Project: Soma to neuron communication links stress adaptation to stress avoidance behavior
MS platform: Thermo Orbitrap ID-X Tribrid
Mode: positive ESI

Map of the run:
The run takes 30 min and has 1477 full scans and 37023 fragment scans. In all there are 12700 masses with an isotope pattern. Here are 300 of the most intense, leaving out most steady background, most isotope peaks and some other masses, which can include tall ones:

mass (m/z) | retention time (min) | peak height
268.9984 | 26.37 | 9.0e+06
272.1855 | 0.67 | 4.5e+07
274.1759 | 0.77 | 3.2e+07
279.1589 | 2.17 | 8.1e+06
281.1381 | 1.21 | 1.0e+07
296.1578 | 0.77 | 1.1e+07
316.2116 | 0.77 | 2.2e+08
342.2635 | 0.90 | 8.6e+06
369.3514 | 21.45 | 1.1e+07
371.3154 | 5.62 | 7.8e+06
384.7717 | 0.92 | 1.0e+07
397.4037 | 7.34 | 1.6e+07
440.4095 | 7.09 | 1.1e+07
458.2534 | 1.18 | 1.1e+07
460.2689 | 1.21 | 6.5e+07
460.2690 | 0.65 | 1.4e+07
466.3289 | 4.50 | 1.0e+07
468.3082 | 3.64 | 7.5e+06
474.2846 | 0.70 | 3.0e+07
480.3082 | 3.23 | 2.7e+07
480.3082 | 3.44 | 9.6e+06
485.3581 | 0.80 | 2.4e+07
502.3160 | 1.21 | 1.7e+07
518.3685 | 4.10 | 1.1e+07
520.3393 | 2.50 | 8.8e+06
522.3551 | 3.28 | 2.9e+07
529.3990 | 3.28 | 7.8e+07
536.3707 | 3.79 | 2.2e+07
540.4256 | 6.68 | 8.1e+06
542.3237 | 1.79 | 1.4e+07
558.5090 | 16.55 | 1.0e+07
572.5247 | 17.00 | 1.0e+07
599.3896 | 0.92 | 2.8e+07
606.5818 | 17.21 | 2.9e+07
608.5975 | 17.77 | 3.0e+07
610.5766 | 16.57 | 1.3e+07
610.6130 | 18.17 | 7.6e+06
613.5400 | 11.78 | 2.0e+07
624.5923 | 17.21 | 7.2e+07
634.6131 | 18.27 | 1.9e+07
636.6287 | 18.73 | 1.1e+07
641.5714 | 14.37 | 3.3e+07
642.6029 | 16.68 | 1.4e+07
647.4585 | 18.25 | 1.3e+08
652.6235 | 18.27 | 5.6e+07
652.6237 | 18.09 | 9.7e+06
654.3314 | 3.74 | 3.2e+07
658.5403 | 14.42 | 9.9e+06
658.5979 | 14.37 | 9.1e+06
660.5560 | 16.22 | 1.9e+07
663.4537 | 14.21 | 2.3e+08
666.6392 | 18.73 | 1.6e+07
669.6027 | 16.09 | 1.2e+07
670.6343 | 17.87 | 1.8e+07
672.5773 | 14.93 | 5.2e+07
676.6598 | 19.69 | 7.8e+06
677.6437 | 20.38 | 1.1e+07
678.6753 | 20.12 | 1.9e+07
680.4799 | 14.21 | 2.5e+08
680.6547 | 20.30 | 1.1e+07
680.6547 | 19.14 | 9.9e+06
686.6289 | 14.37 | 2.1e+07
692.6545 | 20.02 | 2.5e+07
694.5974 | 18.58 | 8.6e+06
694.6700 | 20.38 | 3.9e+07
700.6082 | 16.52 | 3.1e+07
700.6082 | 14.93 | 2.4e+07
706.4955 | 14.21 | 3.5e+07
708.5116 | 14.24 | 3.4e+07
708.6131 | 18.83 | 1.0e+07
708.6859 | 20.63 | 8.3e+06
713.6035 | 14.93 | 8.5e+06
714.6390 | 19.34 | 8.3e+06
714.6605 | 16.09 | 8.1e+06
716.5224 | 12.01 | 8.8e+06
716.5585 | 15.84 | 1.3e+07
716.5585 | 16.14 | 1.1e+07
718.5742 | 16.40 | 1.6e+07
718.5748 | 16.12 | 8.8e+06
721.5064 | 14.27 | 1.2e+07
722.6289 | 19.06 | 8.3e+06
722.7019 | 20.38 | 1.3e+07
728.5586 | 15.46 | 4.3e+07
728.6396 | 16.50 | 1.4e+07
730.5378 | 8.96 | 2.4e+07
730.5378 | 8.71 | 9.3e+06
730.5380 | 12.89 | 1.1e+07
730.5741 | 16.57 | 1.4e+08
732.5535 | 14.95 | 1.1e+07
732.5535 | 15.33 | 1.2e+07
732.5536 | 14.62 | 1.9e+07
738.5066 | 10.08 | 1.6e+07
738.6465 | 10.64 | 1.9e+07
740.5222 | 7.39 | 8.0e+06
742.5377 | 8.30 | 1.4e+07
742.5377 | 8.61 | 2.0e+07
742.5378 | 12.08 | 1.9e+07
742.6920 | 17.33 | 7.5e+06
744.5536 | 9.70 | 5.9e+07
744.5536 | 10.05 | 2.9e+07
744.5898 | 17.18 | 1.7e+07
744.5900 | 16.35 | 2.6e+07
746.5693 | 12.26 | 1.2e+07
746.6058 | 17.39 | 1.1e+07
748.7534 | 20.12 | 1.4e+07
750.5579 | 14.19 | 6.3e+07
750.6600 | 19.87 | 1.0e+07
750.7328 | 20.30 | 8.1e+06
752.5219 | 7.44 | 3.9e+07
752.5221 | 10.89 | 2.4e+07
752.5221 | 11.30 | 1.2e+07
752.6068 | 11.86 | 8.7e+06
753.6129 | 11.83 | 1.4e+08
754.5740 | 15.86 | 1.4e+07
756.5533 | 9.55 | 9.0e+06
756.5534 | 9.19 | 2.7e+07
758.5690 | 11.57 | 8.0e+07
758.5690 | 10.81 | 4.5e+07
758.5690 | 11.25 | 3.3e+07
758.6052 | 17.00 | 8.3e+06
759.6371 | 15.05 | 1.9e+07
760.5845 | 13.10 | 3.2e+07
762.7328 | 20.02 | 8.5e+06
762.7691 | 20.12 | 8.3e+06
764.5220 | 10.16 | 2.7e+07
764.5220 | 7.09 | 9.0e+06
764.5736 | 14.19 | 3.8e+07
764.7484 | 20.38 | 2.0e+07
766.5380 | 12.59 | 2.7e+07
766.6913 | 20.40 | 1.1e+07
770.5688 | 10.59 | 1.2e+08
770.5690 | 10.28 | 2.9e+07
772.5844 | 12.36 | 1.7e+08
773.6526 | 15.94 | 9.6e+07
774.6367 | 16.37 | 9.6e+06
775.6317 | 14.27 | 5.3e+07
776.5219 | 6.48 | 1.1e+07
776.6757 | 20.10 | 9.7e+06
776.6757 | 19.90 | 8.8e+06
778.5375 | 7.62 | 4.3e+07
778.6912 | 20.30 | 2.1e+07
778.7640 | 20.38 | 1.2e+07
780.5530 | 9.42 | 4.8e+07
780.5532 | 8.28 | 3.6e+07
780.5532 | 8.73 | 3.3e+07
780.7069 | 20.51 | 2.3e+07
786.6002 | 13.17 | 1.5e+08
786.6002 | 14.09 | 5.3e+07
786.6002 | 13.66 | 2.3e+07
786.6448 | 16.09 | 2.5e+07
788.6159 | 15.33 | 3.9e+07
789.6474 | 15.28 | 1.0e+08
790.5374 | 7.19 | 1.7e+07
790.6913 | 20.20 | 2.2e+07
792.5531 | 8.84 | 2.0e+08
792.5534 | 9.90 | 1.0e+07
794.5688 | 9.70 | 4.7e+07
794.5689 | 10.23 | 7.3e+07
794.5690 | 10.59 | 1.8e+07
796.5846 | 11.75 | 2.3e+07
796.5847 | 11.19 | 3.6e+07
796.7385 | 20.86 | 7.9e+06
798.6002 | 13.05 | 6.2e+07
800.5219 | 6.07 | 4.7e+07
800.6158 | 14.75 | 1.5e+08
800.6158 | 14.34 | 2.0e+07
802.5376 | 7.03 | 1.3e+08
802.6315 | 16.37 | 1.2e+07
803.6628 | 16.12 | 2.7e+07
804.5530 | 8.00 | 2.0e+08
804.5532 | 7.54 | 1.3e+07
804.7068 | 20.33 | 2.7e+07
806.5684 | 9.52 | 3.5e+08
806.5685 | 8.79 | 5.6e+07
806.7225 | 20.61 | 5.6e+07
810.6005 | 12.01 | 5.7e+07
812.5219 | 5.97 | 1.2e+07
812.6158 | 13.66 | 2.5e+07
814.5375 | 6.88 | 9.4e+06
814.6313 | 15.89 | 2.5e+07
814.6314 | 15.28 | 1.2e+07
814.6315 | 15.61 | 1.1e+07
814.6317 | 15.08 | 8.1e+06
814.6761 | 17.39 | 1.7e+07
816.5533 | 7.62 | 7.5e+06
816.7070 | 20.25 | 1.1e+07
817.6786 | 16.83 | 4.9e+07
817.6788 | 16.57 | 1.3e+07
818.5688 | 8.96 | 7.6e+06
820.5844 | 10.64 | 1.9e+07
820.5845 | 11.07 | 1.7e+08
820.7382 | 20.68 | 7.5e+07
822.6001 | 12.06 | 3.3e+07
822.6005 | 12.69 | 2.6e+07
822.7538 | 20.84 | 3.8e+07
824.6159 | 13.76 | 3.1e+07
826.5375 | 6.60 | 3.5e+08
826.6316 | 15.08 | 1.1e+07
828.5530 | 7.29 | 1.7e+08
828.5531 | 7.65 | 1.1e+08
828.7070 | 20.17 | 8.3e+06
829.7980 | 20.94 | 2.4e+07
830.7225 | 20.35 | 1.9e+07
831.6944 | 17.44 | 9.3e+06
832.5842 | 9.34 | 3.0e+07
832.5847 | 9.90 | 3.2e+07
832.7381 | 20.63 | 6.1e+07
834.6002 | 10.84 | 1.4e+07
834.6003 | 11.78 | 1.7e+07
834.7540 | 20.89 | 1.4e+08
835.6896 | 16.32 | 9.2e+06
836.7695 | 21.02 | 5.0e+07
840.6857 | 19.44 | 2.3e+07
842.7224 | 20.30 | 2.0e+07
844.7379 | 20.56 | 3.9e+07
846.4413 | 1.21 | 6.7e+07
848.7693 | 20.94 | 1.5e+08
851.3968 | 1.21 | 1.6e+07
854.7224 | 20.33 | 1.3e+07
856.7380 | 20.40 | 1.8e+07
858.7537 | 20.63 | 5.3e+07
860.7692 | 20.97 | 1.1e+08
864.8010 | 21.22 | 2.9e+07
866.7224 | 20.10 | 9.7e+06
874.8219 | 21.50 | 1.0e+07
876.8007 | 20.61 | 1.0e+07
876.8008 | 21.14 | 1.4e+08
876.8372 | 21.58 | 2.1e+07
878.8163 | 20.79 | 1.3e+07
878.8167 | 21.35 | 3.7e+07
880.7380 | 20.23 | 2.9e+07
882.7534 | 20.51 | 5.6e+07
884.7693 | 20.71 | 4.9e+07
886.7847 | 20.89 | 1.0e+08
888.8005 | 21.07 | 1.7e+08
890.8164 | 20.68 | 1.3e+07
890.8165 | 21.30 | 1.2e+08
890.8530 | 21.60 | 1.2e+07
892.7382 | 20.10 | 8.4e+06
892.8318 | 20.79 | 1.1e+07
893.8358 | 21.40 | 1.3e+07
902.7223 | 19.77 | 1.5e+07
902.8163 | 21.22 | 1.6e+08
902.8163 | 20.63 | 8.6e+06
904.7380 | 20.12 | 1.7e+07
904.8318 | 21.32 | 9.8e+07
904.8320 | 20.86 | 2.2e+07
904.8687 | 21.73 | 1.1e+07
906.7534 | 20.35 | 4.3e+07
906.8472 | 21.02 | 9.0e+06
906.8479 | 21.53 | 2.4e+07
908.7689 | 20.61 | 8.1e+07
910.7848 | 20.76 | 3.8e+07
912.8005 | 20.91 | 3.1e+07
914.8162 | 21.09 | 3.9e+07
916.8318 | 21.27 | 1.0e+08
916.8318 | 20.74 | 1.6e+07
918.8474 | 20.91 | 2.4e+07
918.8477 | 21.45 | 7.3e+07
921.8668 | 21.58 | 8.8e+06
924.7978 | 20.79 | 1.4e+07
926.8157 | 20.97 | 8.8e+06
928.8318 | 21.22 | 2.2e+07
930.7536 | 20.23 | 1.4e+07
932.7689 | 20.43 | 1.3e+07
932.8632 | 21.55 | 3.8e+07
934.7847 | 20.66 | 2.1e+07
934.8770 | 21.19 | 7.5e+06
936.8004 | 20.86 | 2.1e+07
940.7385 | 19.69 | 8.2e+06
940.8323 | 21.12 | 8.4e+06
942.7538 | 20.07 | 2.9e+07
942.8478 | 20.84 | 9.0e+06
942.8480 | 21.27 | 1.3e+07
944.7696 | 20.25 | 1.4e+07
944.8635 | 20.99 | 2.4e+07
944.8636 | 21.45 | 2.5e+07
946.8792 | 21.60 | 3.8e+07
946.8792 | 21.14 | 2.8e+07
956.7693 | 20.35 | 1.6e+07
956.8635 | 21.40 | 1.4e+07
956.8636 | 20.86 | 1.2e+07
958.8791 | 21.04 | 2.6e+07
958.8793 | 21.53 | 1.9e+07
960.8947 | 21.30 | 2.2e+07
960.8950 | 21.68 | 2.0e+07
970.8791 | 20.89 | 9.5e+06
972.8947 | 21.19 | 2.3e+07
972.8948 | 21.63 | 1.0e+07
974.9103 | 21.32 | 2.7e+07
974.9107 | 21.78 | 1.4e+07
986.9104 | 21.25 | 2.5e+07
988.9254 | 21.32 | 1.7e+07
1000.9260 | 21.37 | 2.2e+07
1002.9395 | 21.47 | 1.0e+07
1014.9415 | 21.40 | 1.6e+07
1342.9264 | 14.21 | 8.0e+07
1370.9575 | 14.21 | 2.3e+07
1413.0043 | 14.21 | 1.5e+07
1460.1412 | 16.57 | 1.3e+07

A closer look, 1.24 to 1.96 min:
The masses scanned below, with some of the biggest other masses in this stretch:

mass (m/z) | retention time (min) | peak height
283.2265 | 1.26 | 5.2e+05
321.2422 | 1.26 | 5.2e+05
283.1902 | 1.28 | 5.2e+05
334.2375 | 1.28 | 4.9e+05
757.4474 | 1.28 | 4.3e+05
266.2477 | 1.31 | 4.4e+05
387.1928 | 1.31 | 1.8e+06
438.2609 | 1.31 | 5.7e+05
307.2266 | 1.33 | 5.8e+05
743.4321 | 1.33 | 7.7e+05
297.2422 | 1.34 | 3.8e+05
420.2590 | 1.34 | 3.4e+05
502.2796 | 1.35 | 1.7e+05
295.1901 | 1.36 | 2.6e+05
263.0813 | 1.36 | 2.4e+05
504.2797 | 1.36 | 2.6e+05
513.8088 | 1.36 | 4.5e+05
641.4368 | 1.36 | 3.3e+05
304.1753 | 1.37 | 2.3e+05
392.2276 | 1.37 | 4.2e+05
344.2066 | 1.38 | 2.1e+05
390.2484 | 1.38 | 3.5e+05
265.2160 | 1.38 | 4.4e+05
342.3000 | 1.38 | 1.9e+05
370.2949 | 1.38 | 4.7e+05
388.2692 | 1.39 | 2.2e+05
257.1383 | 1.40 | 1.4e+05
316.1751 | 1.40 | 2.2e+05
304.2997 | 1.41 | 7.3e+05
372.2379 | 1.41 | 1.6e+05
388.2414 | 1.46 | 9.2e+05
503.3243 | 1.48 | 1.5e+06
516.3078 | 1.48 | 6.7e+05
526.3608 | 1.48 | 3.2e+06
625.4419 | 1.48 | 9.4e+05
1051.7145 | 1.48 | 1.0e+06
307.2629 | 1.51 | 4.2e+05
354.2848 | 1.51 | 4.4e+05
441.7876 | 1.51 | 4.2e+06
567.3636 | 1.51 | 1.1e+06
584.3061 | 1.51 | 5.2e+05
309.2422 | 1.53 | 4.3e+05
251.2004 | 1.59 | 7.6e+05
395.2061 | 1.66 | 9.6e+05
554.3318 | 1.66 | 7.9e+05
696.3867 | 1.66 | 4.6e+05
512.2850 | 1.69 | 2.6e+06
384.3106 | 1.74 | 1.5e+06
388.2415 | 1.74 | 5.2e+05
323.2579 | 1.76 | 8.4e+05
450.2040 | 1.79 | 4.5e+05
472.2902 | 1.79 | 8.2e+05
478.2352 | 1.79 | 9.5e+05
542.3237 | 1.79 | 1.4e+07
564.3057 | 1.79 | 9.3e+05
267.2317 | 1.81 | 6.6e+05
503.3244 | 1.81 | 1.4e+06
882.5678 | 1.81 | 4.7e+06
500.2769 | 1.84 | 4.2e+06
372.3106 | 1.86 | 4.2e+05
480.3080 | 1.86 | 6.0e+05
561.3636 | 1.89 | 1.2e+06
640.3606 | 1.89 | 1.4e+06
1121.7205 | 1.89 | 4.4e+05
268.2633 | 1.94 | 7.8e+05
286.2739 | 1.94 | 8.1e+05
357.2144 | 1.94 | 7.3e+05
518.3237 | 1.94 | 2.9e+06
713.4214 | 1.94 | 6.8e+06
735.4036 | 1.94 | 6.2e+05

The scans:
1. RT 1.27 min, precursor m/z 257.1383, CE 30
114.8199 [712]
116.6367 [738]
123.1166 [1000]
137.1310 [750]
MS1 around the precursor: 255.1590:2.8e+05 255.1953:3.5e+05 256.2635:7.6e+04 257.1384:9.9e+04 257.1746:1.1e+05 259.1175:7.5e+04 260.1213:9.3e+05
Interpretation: Ion formula probably C13H21O5+. This scan alone may not settle the call. The spectrum may be mixed.

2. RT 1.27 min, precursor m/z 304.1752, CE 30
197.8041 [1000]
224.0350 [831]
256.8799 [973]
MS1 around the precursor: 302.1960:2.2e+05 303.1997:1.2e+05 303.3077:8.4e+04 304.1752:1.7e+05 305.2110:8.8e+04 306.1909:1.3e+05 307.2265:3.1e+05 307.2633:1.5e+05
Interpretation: Ion formula probably C14H26NO6+. This scan alone may not settle the call. Much of the strong signal is not assigned to this ion.

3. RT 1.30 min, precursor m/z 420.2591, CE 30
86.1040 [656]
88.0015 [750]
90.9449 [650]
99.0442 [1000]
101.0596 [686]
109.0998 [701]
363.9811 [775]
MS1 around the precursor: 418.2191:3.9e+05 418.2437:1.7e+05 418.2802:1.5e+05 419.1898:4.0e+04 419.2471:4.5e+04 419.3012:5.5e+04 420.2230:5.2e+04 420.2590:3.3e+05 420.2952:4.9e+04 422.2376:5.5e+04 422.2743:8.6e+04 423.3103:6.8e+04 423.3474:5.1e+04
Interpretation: Ion formula probably C20H38NO8+. This scan alone may not settle the call.

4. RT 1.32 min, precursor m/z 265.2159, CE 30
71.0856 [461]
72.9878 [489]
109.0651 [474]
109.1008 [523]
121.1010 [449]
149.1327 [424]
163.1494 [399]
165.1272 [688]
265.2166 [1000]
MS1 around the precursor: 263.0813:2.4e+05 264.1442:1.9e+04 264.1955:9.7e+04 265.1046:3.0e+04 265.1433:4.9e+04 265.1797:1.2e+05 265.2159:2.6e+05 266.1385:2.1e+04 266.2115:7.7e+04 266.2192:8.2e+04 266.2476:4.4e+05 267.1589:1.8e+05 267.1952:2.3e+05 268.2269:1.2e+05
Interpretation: Ion formula probably C17H29O2+.
Chance of each structure for C17H28O2 [M+H]+:
3,7,11-Trimethyl-2,6,10-dodecatrienyl acetate, CC(=O)OCC=C(C)CCC=C(C)CCC=C(C)C 0.46
none of these 0.54
Peaks:
71.0856 C5H11+ (C12H18O2 lost)
109.0651 C7H9O+ (C10H20O lost)
109.1008 C8H13+ (C9H16O2 lost)
121.1010 C9H13+ (C8H16O2 lost)
149.1327 C11H17+ (C6H12O2 lost)
165.1272 C11H17O+ (C6H12O lost)
265.2166 C17H29O2+ (precursor)

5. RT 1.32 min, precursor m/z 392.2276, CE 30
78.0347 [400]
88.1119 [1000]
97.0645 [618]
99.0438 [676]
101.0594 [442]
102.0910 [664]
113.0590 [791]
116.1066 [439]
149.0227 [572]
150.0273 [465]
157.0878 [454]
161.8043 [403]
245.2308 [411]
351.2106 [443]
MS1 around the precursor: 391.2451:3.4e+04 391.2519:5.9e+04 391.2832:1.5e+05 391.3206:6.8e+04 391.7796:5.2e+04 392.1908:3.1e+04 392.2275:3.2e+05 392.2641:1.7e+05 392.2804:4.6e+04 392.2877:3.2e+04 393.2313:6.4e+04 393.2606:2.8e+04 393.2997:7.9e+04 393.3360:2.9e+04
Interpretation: Ion formula probably C18H34NO8+. The spectrum may be mixed.
Peaks:
88.1119 C5H14N+
97.0645 C6H9O+
99.0438 C5H7O2+
101.0594 C5H9O2+
102.0910 C5H12NO+
113.0590 C6H9O2+
116.1066 C6H14NO+
149.0227 C8H5O3+
157.0878 C11H11N+•

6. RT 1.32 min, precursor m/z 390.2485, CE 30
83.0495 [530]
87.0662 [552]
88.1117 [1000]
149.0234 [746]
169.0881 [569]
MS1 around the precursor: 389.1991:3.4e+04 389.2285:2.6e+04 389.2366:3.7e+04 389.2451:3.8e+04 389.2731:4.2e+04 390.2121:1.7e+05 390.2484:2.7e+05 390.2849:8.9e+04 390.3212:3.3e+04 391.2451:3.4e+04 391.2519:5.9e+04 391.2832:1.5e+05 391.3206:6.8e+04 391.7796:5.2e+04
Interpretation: Ion formula probably C19H36NO7+. Another ion of the same compound would help confirm this. The spectrum may be mixed.
Peaks:
83.0495 C5H7O+
88.1117 C5H14N+
149.0234 C8H5O3+
169.0881 C12H11N+•

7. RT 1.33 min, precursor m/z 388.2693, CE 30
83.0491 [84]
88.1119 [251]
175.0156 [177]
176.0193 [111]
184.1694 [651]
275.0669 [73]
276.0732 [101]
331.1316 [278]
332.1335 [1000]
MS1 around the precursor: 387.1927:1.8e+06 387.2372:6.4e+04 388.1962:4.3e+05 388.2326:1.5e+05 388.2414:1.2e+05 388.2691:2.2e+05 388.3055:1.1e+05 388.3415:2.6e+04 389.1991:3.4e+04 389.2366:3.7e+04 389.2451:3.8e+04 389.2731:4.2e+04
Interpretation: Low-mass fragments fit 88.1119 C5H14N+, 83.0491 C5H7O+. The spectrum may be mixed.

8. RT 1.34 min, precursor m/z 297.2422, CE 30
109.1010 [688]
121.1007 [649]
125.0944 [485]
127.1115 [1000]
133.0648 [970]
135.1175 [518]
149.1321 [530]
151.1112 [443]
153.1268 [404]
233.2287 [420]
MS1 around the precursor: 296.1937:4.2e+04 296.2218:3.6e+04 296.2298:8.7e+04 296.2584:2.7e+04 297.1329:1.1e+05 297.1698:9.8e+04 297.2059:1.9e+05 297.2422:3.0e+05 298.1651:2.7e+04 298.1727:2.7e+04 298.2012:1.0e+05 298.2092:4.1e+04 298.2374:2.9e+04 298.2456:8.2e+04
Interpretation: C18H33O3+; most likely C18H32O3 as [M+H]+. No structure assigned. The spectrum may be mixed.
Peaks:
109.1010 C8H13+ (C10H20O3 lost)
121.1007 C9H13+ (C9H20O3 lost)
127.1115 C8H15O+ (C10H18O2 lost)
133.0648 C9H9O+
135.1175 C10H15+ (C8H18O3 lost)
149.1321 C11H17+ (C7H16O3 lost)
151.1112 C10H15O+ (C8H18O2 lost)
153.1268 C10H17O+ (C8H16O2 lost)

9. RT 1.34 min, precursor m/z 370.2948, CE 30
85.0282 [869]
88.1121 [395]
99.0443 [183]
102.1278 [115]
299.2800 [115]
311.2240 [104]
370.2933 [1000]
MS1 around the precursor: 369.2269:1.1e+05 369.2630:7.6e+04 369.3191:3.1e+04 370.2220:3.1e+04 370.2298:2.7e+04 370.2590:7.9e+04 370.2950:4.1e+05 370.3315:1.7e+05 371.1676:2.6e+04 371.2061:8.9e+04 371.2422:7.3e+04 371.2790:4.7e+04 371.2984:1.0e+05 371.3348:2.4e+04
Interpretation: Ion formula C21H40NO4+; adduct and structure open. Likely class: Fatty Acyls.
Peaks:
85.0282 C4H5O2+
88.1121 C5H14N+
99.0443 C5H7O2+
102.1278 C6H16N+
370.2933 C21H40NO4+ (precursor)

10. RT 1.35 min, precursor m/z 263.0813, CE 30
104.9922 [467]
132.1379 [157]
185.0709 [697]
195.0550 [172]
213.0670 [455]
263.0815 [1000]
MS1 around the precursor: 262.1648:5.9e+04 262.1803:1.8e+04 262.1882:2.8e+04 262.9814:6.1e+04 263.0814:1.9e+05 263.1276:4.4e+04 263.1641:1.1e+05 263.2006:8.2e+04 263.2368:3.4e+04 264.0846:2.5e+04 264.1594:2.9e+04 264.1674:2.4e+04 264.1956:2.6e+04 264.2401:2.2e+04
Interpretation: Ion formula C16H11N2O2+; adduct and structure open. This scan alone may not settle the call. The spectrum may be mixed.

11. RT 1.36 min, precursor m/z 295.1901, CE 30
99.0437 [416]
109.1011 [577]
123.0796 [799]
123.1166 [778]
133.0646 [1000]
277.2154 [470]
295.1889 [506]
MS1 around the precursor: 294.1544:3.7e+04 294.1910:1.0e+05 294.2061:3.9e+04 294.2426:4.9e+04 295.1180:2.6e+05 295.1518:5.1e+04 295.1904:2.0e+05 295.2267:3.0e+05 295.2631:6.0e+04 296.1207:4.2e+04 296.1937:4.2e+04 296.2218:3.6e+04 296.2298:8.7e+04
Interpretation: Ion formula C17H27O4+; adduct and structure open.
Peaks:
99.0437 C5H7O2+ (C12H20O2 lost)
109.1011 C8H13+ (C9H14O4 lost)
123.0796 C8H11O+ (C9H16O3 lost)
123.1166 C9H15+ (C8H12O4 lost)
133.0646 C9H9O+ (C8H18O3 lost)
295.1889 C17H27O4+ (precursor)

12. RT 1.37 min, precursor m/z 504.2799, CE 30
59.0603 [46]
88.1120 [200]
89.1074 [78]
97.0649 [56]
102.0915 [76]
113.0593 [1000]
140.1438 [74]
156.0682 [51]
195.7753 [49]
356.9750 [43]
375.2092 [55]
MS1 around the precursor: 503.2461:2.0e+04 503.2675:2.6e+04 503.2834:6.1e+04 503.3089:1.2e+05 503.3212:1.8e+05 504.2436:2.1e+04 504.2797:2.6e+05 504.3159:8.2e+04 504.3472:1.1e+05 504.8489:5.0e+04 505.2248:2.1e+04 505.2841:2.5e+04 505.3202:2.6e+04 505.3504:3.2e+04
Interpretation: Low-mass fragments fit 113.0593 C6H9O2+, 102.0915 C5H12NO+, 97.0649 C6H9O+, 89.1074 C4H13N2+, 88.1120 C5H14N+. The spectrum may be mixed.

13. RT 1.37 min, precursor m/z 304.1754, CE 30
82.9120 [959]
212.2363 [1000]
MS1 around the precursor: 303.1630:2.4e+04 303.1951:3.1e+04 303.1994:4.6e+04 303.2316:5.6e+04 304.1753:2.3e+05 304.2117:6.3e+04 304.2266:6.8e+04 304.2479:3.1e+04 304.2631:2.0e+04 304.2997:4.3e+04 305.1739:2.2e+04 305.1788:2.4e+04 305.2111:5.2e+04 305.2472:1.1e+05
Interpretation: Ion formula probably C14H26NO6+. This scan alone may not settle the call. The spectrum may be mixed.

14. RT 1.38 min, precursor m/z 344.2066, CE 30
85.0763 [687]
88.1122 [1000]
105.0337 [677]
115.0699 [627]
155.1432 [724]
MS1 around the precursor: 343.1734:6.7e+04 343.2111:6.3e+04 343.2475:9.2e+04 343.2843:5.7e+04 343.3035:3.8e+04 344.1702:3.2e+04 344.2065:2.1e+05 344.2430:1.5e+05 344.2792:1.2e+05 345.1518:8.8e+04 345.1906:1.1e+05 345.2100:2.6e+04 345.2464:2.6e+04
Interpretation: Ion formula probably C17H30NO6+. This scan alone may not settle the call. The spectrum may be mixed.
Peaks:
88.1122 C5H14N+
105.0337 C7H5O+
155.1432 C10H19O+ (C7H11NO5 lost)

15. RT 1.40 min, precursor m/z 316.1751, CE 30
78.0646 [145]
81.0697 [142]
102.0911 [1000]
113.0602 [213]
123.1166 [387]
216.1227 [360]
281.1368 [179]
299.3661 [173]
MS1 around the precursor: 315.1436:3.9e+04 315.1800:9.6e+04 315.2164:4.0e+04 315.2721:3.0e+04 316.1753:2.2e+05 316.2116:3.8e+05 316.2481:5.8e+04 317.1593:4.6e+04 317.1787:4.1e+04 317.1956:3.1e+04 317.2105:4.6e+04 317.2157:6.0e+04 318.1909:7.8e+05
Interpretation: Ion formula probably C15H26NO6+. The spectrum may be mixed.
Peaks:
81.0697 C6H9+
113.0602 C6H9O2+
123.1166 C9H15+ (C6H11NO6 lost)
216.1227 C10H18NO4+ (C5H8O2 lost)

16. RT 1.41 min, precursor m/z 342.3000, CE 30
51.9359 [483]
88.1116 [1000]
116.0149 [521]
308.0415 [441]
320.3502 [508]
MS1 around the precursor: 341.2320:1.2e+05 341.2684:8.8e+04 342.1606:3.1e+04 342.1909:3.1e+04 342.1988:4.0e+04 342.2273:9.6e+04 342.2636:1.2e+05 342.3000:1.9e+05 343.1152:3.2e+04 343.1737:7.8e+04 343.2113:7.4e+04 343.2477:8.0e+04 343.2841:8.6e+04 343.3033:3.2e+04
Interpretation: Ion formula C20H40NO3+; adduct and structure open. Much of the strong signal is not assigned to this ion. The spectrum may be mixed.

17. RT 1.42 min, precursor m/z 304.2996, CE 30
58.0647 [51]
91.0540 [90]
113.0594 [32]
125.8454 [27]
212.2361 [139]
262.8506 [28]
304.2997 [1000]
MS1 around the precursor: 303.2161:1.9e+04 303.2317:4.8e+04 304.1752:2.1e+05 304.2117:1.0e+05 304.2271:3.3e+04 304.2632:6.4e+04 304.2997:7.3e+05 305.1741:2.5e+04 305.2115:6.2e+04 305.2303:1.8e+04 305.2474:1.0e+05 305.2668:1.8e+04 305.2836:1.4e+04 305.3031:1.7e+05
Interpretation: Benzododecinium, CCCCCCCCCCCC[N+](C)(C)Cc1ccccc1 or a close isomer (C21H38N, [M]+). Likely class: Benzene and substituted derivatives.
Peaks:
58.0647 C3H8N+
91.0540 C7H7+
212.2361 C14H30N+ (C7H8 lost)
304.2997 C21H38N+ (precursor)

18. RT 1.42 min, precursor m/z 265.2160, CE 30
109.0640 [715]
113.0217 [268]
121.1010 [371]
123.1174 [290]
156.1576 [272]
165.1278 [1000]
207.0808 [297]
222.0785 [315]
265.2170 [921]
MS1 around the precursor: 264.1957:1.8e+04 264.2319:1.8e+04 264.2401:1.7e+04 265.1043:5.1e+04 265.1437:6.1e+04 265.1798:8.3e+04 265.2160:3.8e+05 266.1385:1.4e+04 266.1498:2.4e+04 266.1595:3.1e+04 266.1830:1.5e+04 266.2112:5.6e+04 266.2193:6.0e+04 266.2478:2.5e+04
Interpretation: Ion formula probably C17H29O2+.
Peaks:
109.0640 C7H9O+ (C10H20O lost)
121.1010 C9H13+ (C8H16O2 lost)
123.1174 C9H15+ (C8H14O2 lost)
165.1278 C11H17O+ (C6H12O lost)
265.2170 C17H29O2+ (precursor)

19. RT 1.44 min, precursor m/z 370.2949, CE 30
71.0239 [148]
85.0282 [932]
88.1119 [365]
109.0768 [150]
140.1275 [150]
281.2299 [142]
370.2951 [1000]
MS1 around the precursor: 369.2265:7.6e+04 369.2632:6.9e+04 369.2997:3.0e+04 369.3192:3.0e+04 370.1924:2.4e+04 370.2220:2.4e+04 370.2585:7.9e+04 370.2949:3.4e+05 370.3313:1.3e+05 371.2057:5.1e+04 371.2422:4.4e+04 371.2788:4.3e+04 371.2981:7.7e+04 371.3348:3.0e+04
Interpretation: Ion formula probably C21H40NO4+.
Peaks:
85.0282 C4H5O2+
88.1119 C5H14N+
370.2951 C21H40NO4+ (precursor)

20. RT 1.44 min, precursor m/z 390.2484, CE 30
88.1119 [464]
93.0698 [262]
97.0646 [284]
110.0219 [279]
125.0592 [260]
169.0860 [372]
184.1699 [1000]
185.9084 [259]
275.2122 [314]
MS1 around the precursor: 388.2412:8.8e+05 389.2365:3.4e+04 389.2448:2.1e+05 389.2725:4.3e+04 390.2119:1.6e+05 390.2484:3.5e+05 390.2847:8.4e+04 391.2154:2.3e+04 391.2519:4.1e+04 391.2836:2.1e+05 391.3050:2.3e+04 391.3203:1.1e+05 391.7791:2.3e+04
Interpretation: Ion formula probably C19H36NO7+. Another ion of the same compound would help confirm this.
Peaks:
88.1119 C5H14N+
93.0698 C7H9+
97.0646 C6H9O+
125.0592 C7H9O2+
169.0860 C9H13O3+
184.1699 C11H22NO+

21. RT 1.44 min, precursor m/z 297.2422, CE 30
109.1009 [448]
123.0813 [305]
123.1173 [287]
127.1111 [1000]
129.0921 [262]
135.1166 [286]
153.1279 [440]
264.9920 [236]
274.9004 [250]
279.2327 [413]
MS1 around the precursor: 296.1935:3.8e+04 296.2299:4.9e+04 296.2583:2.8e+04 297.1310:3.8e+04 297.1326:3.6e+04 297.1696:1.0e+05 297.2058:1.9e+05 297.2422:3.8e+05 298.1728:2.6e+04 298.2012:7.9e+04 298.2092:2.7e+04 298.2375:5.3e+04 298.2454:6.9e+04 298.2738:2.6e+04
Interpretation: Ion formula C18H33O3+; adduct and structure open.
Peaks:
109.1009 C8H13+ (C10H20O3 lost)
123.1173 C9H15+ (C9H18O3 lost)
127.1111 C8H15O+ (C10H18O2 lost)
135.1166 C10H15+ (C8H18O3 lost)
153.1279 C10H17O+ (C8H16O2 lost)

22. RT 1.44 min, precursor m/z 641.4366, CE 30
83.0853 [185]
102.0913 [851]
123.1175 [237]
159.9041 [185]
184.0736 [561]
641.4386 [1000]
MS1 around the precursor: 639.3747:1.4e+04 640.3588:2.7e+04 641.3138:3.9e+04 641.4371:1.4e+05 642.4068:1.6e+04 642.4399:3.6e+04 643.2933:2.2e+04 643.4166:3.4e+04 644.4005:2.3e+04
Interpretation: Low-mass fragments fit 102.0913 C5H12NO+, 83.0853 C6H11+.

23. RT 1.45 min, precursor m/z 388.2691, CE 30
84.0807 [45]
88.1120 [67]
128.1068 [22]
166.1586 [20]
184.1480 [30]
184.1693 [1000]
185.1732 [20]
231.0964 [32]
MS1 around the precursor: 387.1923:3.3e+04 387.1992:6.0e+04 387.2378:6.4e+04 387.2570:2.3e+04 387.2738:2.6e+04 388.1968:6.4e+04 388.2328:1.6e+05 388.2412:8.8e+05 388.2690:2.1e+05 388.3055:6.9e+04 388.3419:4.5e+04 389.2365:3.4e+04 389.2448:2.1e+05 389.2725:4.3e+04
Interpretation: Ion formula probably C20H38NO6+. This scan alone may not settle the call. The spectrum may be mixed.
Peaks:
84.0807 C5H10N+
88.1120 C5H14N+
184.1693 C11H22NO+

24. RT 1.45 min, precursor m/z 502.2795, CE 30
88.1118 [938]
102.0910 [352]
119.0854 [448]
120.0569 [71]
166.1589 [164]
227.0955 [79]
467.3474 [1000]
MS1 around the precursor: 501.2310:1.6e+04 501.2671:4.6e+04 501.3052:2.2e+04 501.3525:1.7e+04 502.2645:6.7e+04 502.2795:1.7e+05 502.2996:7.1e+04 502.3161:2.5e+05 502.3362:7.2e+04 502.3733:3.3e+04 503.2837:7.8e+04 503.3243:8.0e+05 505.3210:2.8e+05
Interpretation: Low-mass fragments fit 166.1589 C11H20N+, 119.0854 C9H11+, 102.0910 C5H12NO+, 88.1118 C5H14N+. The spectrum may be mixed.

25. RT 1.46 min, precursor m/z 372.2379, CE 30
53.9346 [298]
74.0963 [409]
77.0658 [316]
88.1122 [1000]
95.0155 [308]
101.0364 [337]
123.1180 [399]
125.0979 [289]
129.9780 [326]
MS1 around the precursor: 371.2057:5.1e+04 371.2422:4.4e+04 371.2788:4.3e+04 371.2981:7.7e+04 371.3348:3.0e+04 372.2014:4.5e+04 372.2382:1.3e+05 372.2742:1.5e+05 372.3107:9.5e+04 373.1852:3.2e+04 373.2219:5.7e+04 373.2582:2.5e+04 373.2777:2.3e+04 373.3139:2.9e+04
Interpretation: Ion formula probably C19H34NO6+. This scan alone may not settle the call. The spectrum may be mixed.

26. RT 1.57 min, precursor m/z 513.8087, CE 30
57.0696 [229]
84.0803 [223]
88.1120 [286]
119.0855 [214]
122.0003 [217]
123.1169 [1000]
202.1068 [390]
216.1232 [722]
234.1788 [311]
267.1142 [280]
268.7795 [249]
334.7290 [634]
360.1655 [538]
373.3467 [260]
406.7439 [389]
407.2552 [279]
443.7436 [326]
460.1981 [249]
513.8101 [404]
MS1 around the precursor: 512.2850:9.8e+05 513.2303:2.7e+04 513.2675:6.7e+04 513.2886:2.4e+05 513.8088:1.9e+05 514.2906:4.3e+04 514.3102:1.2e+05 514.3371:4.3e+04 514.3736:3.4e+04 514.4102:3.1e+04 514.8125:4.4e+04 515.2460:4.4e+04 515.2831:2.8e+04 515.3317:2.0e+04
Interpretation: Low-mass fragments fit 123.1169 C9H15+, 119.0855 C9H11+, 88.1120 C5H14N+, 84.0803 C5H10N+, 57.0696 C4H9+. The spectrum may be mixed.

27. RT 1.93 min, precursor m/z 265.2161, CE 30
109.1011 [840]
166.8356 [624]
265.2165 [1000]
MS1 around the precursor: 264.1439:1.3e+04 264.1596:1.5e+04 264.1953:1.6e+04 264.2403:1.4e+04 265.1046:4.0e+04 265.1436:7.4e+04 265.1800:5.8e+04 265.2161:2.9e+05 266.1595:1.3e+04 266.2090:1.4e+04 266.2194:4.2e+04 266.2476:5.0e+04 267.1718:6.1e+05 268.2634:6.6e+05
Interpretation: Ion formula C17H29O2+; adduct and structure open. This scan alone may not settle the call.
Peaks:
109.1011 C8H13+ (C9H16O2 lost)
265.2165 C17H29O2+ (precursor)

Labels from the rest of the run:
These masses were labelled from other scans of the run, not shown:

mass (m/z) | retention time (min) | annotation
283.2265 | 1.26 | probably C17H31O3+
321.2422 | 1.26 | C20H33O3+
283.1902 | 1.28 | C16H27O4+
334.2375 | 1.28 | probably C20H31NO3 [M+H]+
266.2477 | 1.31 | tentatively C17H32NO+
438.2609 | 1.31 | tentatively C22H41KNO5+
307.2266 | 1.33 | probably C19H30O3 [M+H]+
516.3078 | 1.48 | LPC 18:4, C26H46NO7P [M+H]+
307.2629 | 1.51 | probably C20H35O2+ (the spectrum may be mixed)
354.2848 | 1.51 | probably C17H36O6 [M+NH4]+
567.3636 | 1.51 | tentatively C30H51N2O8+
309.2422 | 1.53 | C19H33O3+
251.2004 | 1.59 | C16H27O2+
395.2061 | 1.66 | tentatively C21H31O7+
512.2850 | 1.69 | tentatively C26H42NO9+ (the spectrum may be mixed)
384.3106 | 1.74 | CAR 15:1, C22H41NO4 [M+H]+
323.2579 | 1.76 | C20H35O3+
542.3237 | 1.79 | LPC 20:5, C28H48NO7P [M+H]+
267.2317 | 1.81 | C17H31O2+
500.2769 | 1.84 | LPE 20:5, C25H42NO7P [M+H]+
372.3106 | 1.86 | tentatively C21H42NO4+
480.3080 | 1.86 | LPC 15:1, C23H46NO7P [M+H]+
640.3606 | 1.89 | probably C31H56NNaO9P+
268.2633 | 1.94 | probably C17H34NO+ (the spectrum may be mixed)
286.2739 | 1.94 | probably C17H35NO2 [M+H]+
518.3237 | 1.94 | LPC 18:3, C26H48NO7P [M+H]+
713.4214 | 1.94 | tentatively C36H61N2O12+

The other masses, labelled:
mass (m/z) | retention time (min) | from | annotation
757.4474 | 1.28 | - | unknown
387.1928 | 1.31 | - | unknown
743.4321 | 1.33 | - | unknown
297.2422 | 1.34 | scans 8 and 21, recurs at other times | probably C18H32O3 [M+H]+ (the spectrum may be mixed) (perhaps background, or a peak's tail)
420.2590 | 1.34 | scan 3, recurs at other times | tentatively C20H38NO8+ (perhaps background, or a peak's tail)
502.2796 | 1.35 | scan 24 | unknown
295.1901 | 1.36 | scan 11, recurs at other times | C17H27O4+ (perhaps background, or a peak's tail)
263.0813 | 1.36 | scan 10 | probably C16H11N2O2+ (the spectrum may be mixed)
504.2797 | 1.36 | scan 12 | unknown
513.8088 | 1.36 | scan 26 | unknown
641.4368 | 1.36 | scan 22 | unknown
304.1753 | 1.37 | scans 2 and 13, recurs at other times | tentatively C14H26NO6+ (the spectrum may be mixed) (perhaps background, or a peak's tail)
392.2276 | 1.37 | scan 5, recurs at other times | tentatively C18H34NO8+ (the spectrum may be mixed) (perhaps background, or a peak's tail)
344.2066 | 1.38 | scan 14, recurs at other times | tentatively C17H30NO6+ (the spectrum may be mixed) (perhaps background, or a peak's tail)
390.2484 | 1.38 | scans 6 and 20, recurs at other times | tentatively C19H36NO7+ (the spectrum may be mixed) (perhaps background, or a peak's tail)
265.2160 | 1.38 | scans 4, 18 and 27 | tentatively C17H29O2+
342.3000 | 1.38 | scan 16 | probably C20H40NO3+ (the spectrum may be mixed)
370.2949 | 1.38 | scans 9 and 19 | C21H40NO4+
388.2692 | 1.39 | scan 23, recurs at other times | tentatively C20H38NO6+ (the spectrum may be mixed) (perhaps background, or a peak's tail)
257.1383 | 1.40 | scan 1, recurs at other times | tentatively C13H21O5+ (the spectrum may be mixed) (perhaps background, or a peak's tail)
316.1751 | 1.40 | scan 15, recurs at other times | tentatively C15H26NO6+ (the spectrum may be mixed) (perhaps background, or a peak's tail)
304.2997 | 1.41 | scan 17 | Benzododecinium or an isomer, C21H38N [M]+, usually a lab contaminant
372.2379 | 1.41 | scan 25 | tentatively C19H34NO6+ (the spectrum may be mixed)
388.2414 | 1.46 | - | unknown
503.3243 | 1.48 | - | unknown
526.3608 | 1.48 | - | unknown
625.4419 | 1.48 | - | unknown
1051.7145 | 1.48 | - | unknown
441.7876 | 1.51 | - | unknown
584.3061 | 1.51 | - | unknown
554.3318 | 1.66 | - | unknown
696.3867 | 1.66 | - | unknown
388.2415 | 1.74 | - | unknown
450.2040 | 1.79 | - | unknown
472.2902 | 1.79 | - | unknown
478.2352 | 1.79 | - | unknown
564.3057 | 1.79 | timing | probably [M+Na]+ of the molecule that gives 542.3237 (LPC 20:5)
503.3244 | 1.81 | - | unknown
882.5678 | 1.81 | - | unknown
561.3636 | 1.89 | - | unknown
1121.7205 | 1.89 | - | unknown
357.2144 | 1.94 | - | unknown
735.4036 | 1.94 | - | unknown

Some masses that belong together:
- At 1.79 min, 2 masses probably come from one molecule, LPC 20:5 (C28H48NO7P): 542.3237 [M+H]+ and 564.3057 [M+Na]+.